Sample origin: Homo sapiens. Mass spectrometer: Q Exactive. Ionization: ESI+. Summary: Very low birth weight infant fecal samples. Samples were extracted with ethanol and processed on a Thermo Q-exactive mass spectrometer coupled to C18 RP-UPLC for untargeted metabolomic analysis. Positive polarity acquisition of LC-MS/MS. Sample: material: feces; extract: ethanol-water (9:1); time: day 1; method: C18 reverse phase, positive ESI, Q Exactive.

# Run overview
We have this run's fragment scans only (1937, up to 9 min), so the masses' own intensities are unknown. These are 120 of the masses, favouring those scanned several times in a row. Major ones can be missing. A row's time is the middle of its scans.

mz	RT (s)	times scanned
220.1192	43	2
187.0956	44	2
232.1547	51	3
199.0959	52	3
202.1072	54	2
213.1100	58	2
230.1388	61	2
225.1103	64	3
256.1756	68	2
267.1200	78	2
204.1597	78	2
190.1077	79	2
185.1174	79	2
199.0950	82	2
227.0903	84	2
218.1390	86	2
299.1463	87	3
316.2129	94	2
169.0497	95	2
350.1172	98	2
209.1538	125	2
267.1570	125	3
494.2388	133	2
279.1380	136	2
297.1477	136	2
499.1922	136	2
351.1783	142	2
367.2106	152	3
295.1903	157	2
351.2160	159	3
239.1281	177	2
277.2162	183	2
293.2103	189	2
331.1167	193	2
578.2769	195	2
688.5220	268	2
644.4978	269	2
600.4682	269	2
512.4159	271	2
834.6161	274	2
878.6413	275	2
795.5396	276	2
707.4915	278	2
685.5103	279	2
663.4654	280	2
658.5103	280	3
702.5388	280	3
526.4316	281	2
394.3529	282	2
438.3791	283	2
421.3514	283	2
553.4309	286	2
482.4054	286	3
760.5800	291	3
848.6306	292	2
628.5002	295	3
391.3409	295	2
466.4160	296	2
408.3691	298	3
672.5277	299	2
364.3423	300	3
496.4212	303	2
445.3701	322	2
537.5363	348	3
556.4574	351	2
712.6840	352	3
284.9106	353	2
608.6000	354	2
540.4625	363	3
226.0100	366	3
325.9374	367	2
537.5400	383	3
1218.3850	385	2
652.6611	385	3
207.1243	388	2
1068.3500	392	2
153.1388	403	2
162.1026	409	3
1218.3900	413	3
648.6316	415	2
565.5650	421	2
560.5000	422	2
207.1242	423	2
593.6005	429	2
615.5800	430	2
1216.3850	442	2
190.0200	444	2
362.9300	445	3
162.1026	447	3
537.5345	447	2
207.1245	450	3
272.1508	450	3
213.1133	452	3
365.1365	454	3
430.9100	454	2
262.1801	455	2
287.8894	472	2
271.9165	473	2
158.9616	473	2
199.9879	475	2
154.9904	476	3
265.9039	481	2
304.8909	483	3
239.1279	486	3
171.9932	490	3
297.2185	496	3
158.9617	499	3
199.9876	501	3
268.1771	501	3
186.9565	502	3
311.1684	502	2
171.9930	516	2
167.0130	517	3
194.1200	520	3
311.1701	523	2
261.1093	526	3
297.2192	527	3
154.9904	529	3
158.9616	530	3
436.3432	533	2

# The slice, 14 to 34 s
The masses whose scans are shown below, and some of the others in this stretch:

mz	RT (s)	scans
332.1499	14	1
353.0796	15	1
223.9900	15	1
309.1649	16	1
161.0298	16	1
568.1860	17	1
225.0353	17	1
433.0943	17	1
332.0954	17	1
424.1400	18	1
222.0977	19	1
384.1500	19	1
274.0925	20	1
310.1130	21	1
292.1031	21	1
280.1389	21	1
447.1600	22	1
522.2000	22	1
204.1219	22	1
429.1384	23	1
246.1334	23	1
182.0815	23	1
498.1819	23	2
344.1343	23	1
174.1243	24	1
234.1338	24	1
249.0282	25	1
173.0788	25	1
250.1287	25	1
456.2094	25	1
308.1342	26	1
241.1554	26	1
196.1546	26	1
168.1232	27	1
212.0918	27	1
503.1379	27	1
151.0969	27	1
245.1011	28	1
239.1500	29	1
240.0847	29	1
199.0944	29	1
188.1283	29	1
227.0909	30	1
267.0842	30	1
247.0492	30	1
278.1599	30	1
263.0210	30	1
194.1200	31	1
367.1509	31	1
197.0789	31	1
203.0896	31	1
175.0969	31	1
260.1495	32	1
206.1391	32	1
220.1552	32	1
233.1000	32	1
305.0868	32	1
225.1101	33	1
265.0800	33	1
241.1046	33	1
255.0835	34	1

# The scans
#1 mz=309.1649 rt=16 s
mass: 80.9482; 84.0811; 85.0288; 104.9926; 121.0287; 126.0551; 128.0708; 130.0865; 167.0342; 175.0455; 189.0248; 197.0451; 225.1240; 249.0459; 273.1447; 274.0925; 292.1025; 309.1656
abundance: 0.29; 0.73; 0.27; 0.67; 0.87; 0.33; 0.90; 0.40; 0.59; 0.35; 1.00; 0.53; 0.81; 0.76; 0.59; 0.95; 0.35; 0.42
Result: Ion formula probably C12H25N2O7+. This scan alone may not settle the call. (p = 0.72).
Peak assignments:
- 309.1656: C12H25N2O7+ (precursor)
- 273.1447: C12H21N2O5+ loss of 2 H2O
- 225.1240: C11H17N2O3+
- 167.0342: C8H7O4+
- 130.0865: C6H12NO2+
- 128.0708: C6H10NO2+
- 126.0551: C6H8NO2+
- 121.0287: C7H5O2+
- 85.0288: C4H5O2+
- 84.0811: C5H10N+

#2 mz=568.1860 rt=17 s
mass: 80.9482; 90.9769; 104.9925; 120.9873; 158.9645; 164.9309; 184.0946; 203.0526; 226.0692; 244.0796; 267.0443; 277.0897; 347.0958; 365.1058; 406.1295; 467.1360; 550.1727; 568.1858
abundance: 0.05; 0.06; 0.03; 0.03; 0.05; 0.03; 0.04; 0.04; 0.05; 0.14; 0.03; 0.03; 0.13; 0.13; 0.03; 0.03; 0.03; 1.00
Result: Ion C20H35NNaO16+, likely [M+Na]+ of C20H35NO16; structure open. (p = 0.77).
Peak assignments:
- 568.1858: C20H35NNaO16+ (precursor)
- 550.1727: C20H33NNaO15+ loss of H2O
- 467.1360: C16H28NaO14+
- 365.1058: C12H22NaO11+
- 277.0897: C9H18NaO8+
- 244.0796: C8H15NNaO6+
- 226.0692: C8H13NNaO5+
- 203.0526: C6H12NaO6+
- 184.0946: C7H15NNaO3+

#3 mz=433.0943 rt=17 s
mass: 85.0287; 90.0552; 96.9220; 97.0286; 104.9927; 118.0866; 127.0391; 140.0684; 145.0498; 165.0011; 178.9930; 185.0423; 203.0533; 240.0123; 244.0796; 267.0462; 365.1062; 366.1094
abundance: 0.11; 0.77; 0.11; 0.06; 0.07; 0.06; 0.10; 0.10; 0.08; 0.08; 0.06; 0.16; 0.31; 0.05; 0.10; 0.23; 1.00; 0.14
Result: Low-mass fragments fit 118.0866 C5H12NO2+, 90.0552 C3H8NO2+, 85.0287 C4H5O2+.

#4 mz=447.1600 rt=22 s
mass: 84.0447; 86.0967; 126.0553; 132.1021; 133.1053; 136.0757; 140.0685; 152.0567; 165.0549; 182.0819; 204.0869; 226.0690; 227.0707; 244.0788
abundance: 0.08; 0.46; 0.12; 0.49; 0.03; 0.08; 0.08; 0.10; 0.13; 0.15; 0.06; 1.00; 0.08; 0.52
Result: Low-mass fragments fit 86.0967 C5H12N+, 84.0447 C4H6NO+. Ranked ion formulas (unconfirmed): C16H28N2NaO11+, score 0.08.

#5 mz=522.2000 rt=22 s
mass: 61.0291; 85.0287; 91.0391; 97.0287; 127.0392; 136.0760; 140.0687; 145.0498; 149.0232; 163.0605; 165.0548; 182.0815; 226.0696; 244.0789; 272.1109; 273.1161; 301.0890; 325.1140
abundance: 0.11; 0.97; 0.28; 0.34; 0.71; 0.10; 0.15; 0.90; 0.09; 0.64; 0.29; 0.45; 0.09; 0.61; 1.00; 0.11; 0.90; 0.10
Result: Ion formula probably C18H36NO16+. (p = 0.68).
Peak assignments:
- 325.1140: C12H21O10+
- 182.0815: C9H12NO3+
- 165.0548: C9H9O3+
- 163.0605: C6H11O5+
- 149.0232: C8H5O3+
- 145.0498: C6H9O4+
- 136.0760: C8H10NO+
- 127.0392: C6H7O3+
- 97.0287: C5H5O2+
- 91.0391: C3H7O3+
- 85.0287: C4H5O2+
- 61.0291: C2H5O2+

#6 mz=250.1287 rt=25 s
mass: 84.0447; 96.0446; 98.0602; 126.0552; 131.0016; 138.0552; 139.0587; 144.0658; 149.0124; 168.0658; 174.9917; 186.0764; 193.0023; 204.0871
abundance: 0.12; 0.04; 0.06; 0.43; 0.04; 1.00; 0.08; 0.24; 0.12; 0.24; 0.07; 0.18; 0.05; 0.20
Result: Tentatively CCOC1OC(CO)C(O)C(O)C1NC(C)=O (C10H19NO6, [M+H]+). (p = 0.57).
Candidates for C10H19NO6 [M+H]+, with the chance of each:
- 0.57 CCOC1OC(CO)C(O)C(O)C1NC(C)=O
- 0.43 not listed
Peak assignments:
- 204.0871: C8H14NO5+ loss of C2H6O
- 186.0764: C8H12NO4+
- 168.0658: C8H10NO3+
- 144.0658: C6H10NO3+
- 138.0552: C7H8NO2+
- 126.0552: C6H8NO2+
- 98.0602: C5H8NO+
- 96.0446: C5H6NO+
- 84.0447: C4H6NO+

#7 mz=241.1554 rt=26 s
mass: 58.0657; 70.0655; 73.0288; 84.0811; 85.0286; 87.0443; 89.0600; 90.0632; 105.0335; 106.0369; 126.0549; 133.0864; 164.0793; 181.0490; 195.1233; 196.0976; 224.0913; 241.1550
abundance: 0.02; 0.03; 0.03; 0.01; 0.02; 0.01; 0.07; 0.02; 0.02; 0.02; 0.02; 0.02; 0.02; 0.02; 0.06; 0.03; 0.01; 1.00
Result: Ion C12H21N2O3+, likely [M+NH4]+ of C12H17NO3; structure open. (p = 0.73).
Peak assignments:
- 241.1550: C12H21N2O3+ (precursor)
- 196.0976: C10H14NO3+ loss of C2H7N
- 126.0549: C6H8NO2+
- 105.0335: C7H5O+
- 87.0443: C4H7O2+
- 85.0286: C4H5O2+
- 84.0811: C5H10N+
- 73.0288: C3H5O2+
- 70.0655: C4H8N+
- 58.0657: C3H8N+

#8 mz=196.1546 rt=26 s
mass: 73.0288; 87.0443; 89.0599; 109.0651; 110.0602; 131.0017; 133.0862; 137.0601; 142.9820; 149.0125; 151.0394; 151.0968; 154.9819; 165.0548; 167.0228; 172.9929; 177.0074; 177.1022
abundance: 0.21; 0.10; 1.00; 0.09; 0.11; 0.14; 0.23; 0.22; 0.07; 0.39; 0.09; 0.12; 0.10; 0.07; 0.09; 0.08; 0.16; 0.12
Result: Tentatively 2-[2-(2-Ethoxyethoxy)ethoxy]ethanol, CCOCCOCCOCCO (C8H18O4, [M+NH4]+). (p = 0.52).
Candidates for C8H18O4 [M+NH4]+, with the chance of each:
- 0.52 2-[2-(2-Ethoxyethoxy)ethoxy]ethanol, CCOCCOCCOCCO
- 0.48 not listed
Peak assignments:
- 151.0968: C6H15O4+ loss of C2H7N
- 133.0862: C6H13O3+
- 89.0599: C4H9O2+
- 87.0443: C4H7O2+
- 73.0288: C3H5O2+

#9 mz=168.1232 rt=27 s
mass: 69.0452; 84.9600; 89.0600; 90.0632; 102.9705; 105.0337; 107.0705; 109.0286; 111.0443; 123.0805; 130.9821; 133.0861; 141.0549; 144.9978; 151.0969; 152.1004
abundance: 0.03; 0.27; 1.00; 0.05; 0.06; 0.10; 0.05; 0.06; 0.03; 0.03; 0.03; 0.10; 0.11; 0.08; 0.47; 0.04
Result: Tentatively Triethylene glycol, OCCOCCOCCO (C6H14O4, [M+NH4]+). (p = 0.69).
Candidates for C6H14O4 [M+NH4]+, with the chance of each:
- 0.69 Triethylene glycol, OCCOCCOCCO
- 0.31 not listed
Peak assignments:
- 151.0969: C6H15O4+ loss of NH3
- 133.0861: C6H13O3+ loss of H2O + NH3
- 107.0705: C4H11O3+ loss of C2H7NO
- 89.0600: C4H9O2+

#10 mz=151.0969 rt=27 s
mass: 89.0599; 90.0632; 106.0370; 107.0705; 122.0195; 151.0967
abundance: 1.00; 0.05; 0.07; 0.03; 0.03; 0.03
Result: Comes out with scan 9, and the two masses fit one molecule, C6H14O4, as [M+NH4]+ there and [M+H]+ here. So this ion is probably C6H15O4+.
Candidates for C6H14O4 [M+H]+, with the chance of each:
- 0.42 Triethylene glycol, OCCOCCOCCO
- 0.03 1-[2-(2-hydroxyethoxy)ethoxy]ethanol, CC(O)OCCOCCO
- 0.55 not listed
Peak assignments:
- 151.0967: C6H15O4+ (precursor)
- 89.0599: C4H9O2+ loss of C2H6O2

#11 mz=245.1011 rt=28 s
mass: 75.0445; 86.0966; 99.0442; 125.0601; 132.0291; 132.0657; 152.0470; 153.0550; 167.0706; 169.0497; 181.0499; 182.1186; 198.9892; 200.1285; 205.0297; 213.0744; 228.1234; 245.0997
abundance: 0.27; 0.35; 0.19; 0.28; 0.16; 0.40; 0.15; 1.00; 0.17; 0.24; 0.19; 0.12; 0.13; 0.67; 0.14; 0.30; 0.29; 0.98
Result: Losses from the precursor: CH4O to 213.0744, C6H10O4 to 99.0442. Low-mass fragments fit 125.0601 C7H9O2+, 86.0966 C5H12N+, 75.0445 C3H7O2+.

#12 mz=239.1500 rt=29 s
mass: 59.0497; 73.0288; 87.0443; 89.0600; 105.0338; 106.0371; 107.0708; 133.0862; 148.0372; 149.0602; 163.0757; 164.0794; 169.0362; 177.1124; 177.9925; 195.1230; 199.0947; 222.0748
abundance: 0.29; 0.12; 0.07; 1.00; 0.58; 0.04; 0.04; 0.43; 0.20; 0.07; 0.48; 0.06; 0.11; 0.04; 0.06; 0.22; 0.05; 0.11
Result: Likely pentaethylene glycol, OCCOCCOCCOCCOCCO or a close isomer (C10H22O6, [M+H]+). (p = 0.71).
Candidates for C10H22O6 [M+H]+, with the chance of each:
- 0.44 pentaethylene glycol, OCCOCCOCCOCCOCCO
- 0.56 not listed
Peak assignments:
- 195.1230: C8H19O5+ loss of C2H4O
- 177.1124: C8H17O4+ loss of C2H6O2
- 133.0862: C6H13O3+
- 107.0708: C4H11O3+
- 105.0338: C7H5O+
- 89.0600: C4H9O2+
- 87.0443: C4H7O2+
- 73.0288: C3H5O2+
- 59.0497: C3H7O+

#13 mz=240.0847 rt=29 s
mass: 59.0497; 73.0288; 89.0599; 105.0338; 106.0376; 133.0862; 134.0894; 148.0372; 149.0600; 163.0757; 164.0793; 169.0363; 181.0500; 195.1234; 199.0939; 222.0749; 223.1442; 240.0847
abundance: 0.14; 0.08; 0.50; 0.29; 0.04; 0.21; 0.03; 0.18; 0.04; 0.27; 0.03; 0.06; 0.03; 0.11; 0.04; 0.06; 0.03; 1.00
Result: Ion C9H15NNaO5+, likely [M+Na]+ of C9H15NO5; structure open. Another ion of the same compound would help confirm this. (p = 0.72).
Peak assignments:
- 240.0847: C9H15NNaO5+ (precursor)
- 222.0749: C9H13NNaO4+ loss of H2O
- 181.0500: C9H9O4+
- 149.0600: C9H9O2+
- 148.0372: C6H7NNaO2+ loss of C3H8O3
- 133.0862: C6H13O3+
- 105.0338: C7H5O+
- 89.0599: C4H9O2+
- 73.0288: C3H5O2+
- 59.0497: C3H7O+

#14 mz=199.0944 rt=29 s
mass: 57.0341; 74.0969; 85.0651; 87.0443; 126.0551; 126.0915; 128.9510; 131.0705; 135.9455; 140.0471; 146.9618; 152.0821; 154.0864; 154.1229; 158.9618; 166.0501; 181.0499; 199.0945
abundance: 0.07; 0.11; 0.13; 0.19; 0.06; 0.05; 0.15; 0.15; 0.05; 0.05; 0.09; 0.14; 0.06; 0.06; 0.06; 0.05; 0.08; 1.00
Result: Ion formula probably C8H16NaO4+.

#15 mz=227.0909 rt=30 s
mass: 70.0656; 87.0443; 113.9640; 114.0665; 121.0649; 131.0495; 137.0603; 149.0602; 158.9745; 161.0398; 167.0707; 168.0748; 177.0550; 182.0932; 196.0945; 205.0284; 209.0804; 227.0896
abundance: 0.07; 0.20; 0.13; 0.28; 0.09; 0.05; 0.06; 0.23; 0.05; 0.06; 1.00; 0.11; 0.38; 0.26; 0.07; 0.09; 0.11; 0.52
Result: Losses from the precursor: H2O to 209.0804, C2H4O2 to 167.0707. Ranked ion formulas (unconfirmed): C11H15O5+, score 0.90. If right, neutral C11H14O5, [M+H]+. Under C11H15O5+: assigned ions: 209.0804 C11H13O4+, 177.0550 C10H9O3+, 167.0707 C9H11O3+, 149.0602 C9H9O2+, 137.0603 C8H9O2+, 131.0495 C9H7O+, 121.0649 C8H9O+, 87.0443 C4H7O2+.

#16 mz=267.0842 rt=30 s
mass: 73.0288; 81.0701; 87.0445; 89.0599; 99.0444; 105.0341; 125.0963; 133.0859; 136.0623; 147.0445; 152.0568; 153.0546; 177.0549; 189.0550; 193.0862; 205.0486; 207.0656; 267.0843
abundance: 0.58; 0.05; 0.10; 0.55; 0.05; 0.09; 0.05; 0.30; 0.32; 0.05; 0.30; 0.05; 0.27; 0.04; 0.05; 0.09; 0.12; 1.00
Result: Ion formula probably C11H16NaO6+. This scan alone may not settle the call. (p = 0.74).
Peak assignments:
- 267.0843: C11H16NaO6+ (precursor)
- 207.0656: C11H11O4+
- 193.0862: C11H13O3+
- 189.0550: C11H9O3+
- 177.0549: C10H9O3+
- 153.0546: C8H9O3+
- 147.0445: C9H7O2+
- 133.0859: C6H13O3+
- 125.0963: C8H13O+
- 105.0341: C7H5O+
- 99.0444: C5H7O2+
- 89.0599: C4H9O2+
- 87.0445: C4H7O2+
- 81.0701: C6H9+
- 73.0288: C3H5O2+

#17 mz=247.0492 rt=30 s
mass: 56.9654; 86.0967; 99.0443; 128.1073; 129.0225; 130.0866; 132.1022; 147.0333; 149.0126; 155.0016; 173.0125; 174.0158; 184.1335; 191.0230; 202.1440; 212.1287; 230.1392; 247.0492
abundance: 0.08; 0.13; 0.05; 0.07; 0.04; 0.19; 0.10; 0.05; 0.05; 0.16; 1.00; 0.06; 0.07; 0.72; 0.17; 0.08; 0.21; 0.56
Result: Reads as metal adduct ion. (p = 0.51)

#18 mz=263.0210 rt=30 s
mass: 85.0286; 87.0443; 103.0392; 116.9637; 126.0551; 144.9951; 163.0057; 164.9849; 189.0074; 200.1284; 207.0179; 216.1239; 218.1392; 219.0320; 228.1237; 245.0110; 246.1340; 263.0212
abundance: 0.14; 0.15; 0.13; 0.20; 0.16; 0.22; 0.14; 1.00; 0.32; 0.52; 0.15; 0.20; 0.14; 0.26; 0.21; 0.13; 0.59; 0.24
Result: Losses from the precursor: H2O to 245.0110, CO2 to 219.0320, C6H10O4 to 116.9637. Low-mass fragments fit 103.0392 C4H7O3+, 87.0443 C4H7O2+, 85.0286 C4H5O2+.

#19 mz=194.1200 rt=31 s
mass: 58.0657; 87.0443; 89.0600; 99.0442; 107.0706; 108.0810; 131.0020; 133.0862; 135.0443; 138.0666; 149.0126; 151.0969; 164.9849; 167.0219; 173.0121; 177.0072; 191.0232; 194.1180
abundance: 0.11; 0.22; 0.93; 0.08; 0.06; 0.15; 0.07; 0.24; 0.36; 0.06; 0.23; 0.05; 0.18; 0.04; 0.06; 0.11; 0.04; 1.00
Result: Ion C11H16NO2+, likely [M+H]+ of C11H15NO2; structure open. (p = 0.85).
Peak assignments:
- 194.1180: C11H16NO2+ (precursor)
- 135.0443: C8H7O2+ loss of C3H9N
- 108.0810: C7H10N+ loss of C4H6O2
- 99.0442: C5H7O2+ loss of C6H9N
- 87.0443: C4H7O2+
- 58.0657: C3H8N+

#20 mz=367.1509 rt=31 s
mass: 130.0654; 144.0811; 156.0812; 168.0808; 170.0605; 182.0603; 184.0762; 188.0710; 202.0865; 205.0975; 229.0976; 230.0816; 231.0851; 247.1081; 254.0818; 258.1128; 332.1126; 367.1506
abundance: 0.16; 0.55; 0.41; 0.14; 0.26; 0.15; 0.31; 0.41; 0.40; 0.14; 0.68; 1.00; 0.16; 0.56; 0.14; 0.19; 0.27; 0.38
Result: Losses from the precursor: H2O + NH3 to 332.1126, C6H10O5 to 205.0975. Ranked ion formulas (unconfirmed): C17H23N2O7+, score 0.76. If right, neutral C17H22N2O7, [M+H]+. Under C17H23N2O7+: peaks explained: 332.1126 C17H18NO6+, 258.1128 C15H16NO3+, 254.0818 C15H12NO3+, 247.1081 C13H15N2O3+, 230.0816 C13H12NO3+, 229.0976 C13H13N2O2+, 205.0975 C11H13N2O2+, 202.0865 C12H12NO2+, 188.0710 C11H10NO2+, 184.0762 C12H10NO+, 182.0603 C12H8NO+, 170.0605 C11H8NO+, 168.0808 C12H10N+, 156.0812 C11H10N+, 144.0811 C10H10N+, 130.0654 C9H8N+.

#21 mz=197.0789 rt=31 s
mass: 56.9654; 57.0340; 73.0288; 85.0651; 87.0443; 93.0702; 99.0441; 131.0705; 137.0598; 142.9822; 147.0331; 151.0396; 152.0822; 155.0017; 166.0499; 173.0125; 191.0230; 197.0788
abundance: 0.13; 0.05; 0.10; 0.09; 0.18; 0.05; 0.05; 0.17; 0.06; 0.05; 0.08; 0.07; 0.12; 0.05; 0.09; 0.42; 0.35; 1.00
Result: Ion formula probably C8H14NaO4+. This scan alone may not settle the call.

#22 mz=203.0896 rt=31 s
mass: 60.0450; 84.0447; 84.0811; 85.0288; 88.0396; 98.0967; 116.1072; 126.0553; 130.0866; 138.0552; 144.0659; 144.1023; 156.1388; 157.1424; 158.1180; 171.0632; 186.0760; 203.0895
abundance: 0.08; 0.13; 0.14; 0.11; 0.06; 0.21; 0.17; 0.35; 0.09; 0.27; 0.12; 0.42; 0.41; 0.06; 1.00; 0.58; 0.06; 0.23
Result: Losses from the precursor: CH4O to 171.0632. Low-mass fragments fit 144.0659 C6H10NO3+, 98.0967 C6H12N+, 84.0811 C5H10N+, 84.0447 C4H6NO+, 60.0450 C2H6NO+.

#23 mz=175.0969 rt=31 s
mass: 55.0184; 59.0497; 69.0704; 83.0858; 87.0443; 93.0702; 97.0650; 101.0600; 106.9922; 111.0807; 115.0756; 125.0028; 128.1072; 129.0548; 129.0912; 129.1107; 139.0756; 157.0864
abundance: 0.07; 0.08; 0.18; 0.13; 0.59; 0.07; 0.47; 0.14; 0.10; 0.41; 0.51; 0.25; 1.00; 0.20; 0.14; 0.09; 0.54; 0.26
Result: Ion C8H15O4+, likely [M+H]+ of C8H14O4; structure open. (p = 0.85).
Peak assignments:
- 157.0864: C8H13O3+ loss of H2O
- 139.0756: C8H11O2+ loss of 2 H2O
- 129.0912: C7H13O2+ loss of CH2O2
- 129.0548: C6H9O3+ loss of C2H6O
- 115.0756: C6H11O2+ loss of C2H4O2
- 111.0807: C7H11O+ loss of CH2O2 + H2O
- 101.0600: C5H9O2+ loss of C3H6O2
- 97.0650: C6H9O+ loss of C2H6O3
- 93.0702: C7H9+
- 87.0443: C4H7O2+ loss of C4H8O2
- 83.0858: C6H11+ loss of C2H4O4
- 69.0704: C5H9+
- 59.0497: C3H7O+
- 55.0184: C3H3O+

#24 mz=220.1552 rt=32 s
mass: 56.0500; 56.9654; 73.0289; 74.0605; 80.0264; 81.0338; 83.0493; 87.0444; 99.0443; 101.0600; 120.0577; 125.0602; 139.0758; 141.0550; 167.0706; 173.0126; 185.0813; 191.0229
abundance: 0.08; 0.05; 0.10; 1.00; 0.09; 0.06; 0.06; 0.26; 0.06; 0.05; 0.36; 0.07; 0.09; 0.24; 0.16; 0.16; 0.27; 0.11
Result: Ion formula probably C10H22NO4+. (p = 0.59).
Peak assignments:
- 139.0758: C8H11O2+
- 125.0602: C7H9O2+
- 120.0577: C8H8O+•
- 101.0600: C5H9O2+
- 99.0443: C5H7O2+
- 87.0444: C4H7O2+
- 83.0493: C5H7O+
- 81.0338: C5H5O+
- 74.0605: C3H8NO+
- 73.0289: C3H5O2+
- 56.0500: C3H6N+

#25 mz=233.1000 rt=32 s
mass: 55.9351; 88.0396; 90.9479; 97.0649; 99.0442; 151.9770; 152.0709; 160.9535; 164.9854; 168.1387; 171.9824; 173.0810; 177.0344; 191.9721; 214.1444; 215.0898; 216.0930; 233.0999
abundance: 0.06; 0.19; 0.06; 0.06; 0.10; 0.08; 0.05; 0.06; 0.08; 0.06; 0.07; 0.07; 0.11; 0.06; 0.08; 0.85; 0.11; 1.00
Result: Ion C8H18NaO6+, likely [M+Na]+ of C8H18O6; structure open. This scan alone may not settle the call. (p = 0.91).
Peak assignments:
- 233.0999: C8H18NaO6+ (precursor)
- 215.0898: C8H16NaO5+ loss of H2O
- 173.0810: C8H13O4+
- 99.0442: C5H7O2+
- 97.0649: C6H9O+

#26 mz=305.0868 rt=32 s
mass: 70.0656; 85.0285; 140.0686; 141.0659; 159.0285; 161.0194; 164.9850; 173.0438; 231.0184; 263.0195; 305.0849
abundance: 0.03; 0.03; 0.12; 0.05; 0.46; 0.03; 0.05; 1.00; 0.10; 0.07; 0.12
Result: Ion C11H14N4NaO5+, likely [M+Na]+ of C11H14N4O5; structure open. (p = 0.83).
Candidates for C11H14N4O5 [M+Na]+, with the chance of each:
- 0.07 1-Methylinosine, Cn1cnc2c(ncn2C2OC(CO)C(O)C2O)c1=O
- 0.03 6-O-methylinosine, COc1ncnc2c1ncn2C1OC(CO)C(O)C1O
- 0.90 not listed
Peak assignments:
- 305.0849: C11H14N4NaO5+ (precursor)
- 173.0438: C6H6N4NaO+
- 159.0285: C5H4N4NaO+
- 141.0659: C6H9N2O2+
- 140.0686: C5H11NNaO2+

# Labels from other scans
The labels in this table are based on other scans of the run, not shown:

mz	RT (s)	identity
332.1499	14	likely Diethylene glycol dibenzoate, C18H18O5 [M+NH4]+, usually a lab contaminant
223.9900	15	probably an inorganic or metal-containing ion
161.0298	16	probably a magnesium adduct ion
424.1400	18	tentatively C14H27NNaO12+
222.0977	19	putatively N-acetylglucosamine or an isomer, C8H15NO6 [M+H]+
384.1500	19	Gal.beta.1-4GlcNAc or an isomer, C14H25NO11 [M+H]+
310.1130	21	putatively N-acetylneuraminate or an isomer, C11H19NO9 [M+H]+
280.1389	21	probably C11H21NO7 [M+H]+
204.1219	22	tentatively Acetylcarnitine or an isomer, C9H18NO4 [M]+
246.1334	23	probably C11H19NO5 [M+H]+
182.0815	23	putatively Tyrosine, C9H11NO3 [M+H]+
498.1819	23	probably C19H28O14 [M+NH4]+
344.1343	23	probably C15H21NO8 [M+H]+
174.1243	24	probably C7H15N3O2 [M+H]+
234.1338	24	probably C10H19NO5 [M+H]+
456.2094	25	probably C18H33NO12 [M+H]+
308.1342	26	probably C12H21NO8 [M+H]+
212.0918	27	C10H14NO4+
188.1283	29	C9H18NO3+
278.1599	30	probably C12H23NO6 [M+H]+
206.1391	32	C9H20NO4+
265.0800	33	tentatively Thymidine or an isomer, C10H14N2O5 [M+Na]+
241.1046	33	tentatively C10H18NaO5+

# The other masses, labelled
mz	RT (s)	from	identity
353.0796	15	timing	probably [M+K]+ of the molecule that gives 332.1499 (likely Diethylene glycol dibenzoate), usually a lab contaminant
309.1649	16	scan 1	tentatively C12H25N2O7+
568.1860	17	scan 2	probably C20H35NO16 [M+Na]+
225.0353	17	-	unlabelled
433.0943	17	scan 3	unlabelled
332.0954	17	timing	probably [M+Na]+ of the molecule that gives 310.1130 (putatively N-acetylneuraminate or an isomer)
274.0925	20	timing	probably [M+H-2H2O]+ of the molecule that gives 310.1130 (putatively N-acetylneuraminate or an isomer)
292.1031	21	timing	probably [M+H-H2O]+ of the molecule that gives 310.1130 (putatively N-acetylneuraminate or an isomer)
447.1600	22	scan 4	unlabelled
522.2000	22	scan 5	tentatively C18H36NO16+
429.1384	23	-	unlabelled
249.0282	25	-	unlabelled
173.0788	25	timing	probably [M+Na]+ of the molecule that gives 168.1232 (tentatively Triethylene glycol), usually a lab contaminant
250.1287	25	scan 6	tentatively CCOC1OC(CO)C(O)C(O)C1NC(C)=O, C10H19NO6 [M+H]+
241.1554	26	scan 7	probably C12H17NO3 [M+NH4]+
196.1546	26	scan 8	tentatively 2-[2-(2-Ethoxyethoxy)ethoxy]ethanol, C8H18O4 [M+NH4]+, usually a lab contaminant
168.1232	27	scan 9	tentatively Triethylene glycol, C6H14O4 [M+NH4]+, usually a lab contaminant
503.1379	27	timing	probably [M+Na]+ of the molecule that gives 498.1819 (C19H28O14)
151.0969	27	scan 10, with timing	probably [M+H]+ of the molecule that gives 168.1232 (tentatively Triethylene glycol), usually a lab contaminant
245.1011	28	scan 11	unlabelled
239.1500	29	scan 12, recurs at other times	likely pentaethylene glycol or an isomer, C10H22O6 [M+H]+, usually a lab contaminant (perhaps background, or a peak's tail)
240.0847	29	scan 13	probably C9H15NO5 [M+Na]+
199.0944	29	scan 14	tentatively C8H16NaO4+
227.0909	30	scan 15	unlabelled
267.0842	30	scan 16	tentatively C11H16NaO6+
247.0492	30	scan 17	probably a metal adduct ion
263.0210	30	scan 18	unlabelled
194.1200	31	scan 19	probably C11H15NO2 [M+H]+
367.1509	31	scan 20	unlabelled
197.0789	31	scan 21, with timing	probably [M+Na]+ of the molecule that gives 175.0969 (C8H14O4)
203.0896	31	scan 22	unlabelled
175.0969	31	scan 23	probably C8H14O4 [M+H]+
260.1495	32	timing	probably [M+H-H2O]+ of the molecule that gives 278.1599 (C12H23NO6)
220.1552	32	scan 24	tentatively C10H22NO4+
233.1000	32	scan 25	probably C8H18O6 [M+Na]+
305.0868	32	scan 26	probably C11H14N4O5 [M+Na]+
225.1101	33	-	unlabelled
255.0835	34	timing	probably [M+2Na-H]+ of the molecule that gives 233.1000 (C8H18O6)

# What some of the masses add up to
- At 14 s, 2 masses probably come from one molecule, likely Diethylene glycol dibenzoate (C18H18O5), usually a lab contaminant: 332.1499 [M+NH4]+ and 353.0796 [M+K]+.
- At 21 s, 4 masses probably come from one molecule, putatively N-acetylneuraminate or an isomer (C11H19NO9): 310.1130 [M+H]+, 332.0954 [M+Na]+, 292.1031 [M+H-H2O]+ and 274.0925 [M+H-2H2O]+.
- At 23 s, 2 masses probably come from one molecule, C19H28O14: 498.1819 [M+NH4]+ and 503.1379 [M+Na]+.
- At 27 s, 3 masses probably come from one molecule, tentatively Triethylene glycol (C6H14O4), usually a lab contaminant: 168.1232 [M+NH4]+, 151.0969 [M+H]+ and 173.0788 [M+Na]+.
- At 30 s, 2 masses probably come from one molecule, C12H23NO6: 278.1599 [M+H]+ and 260.1495 [M+H-H2O]+.
- At 31 s, 2 masses probably come from one molecule, C8H14O4: 175.0969 [M+H]+ and 197.0789 [M+Na]+.
- At 32 s, 2 masses probably come from one molecule, C8H18O6: 233.1000 [M+Na]+ and 255.0835 [M+2Na-H]+.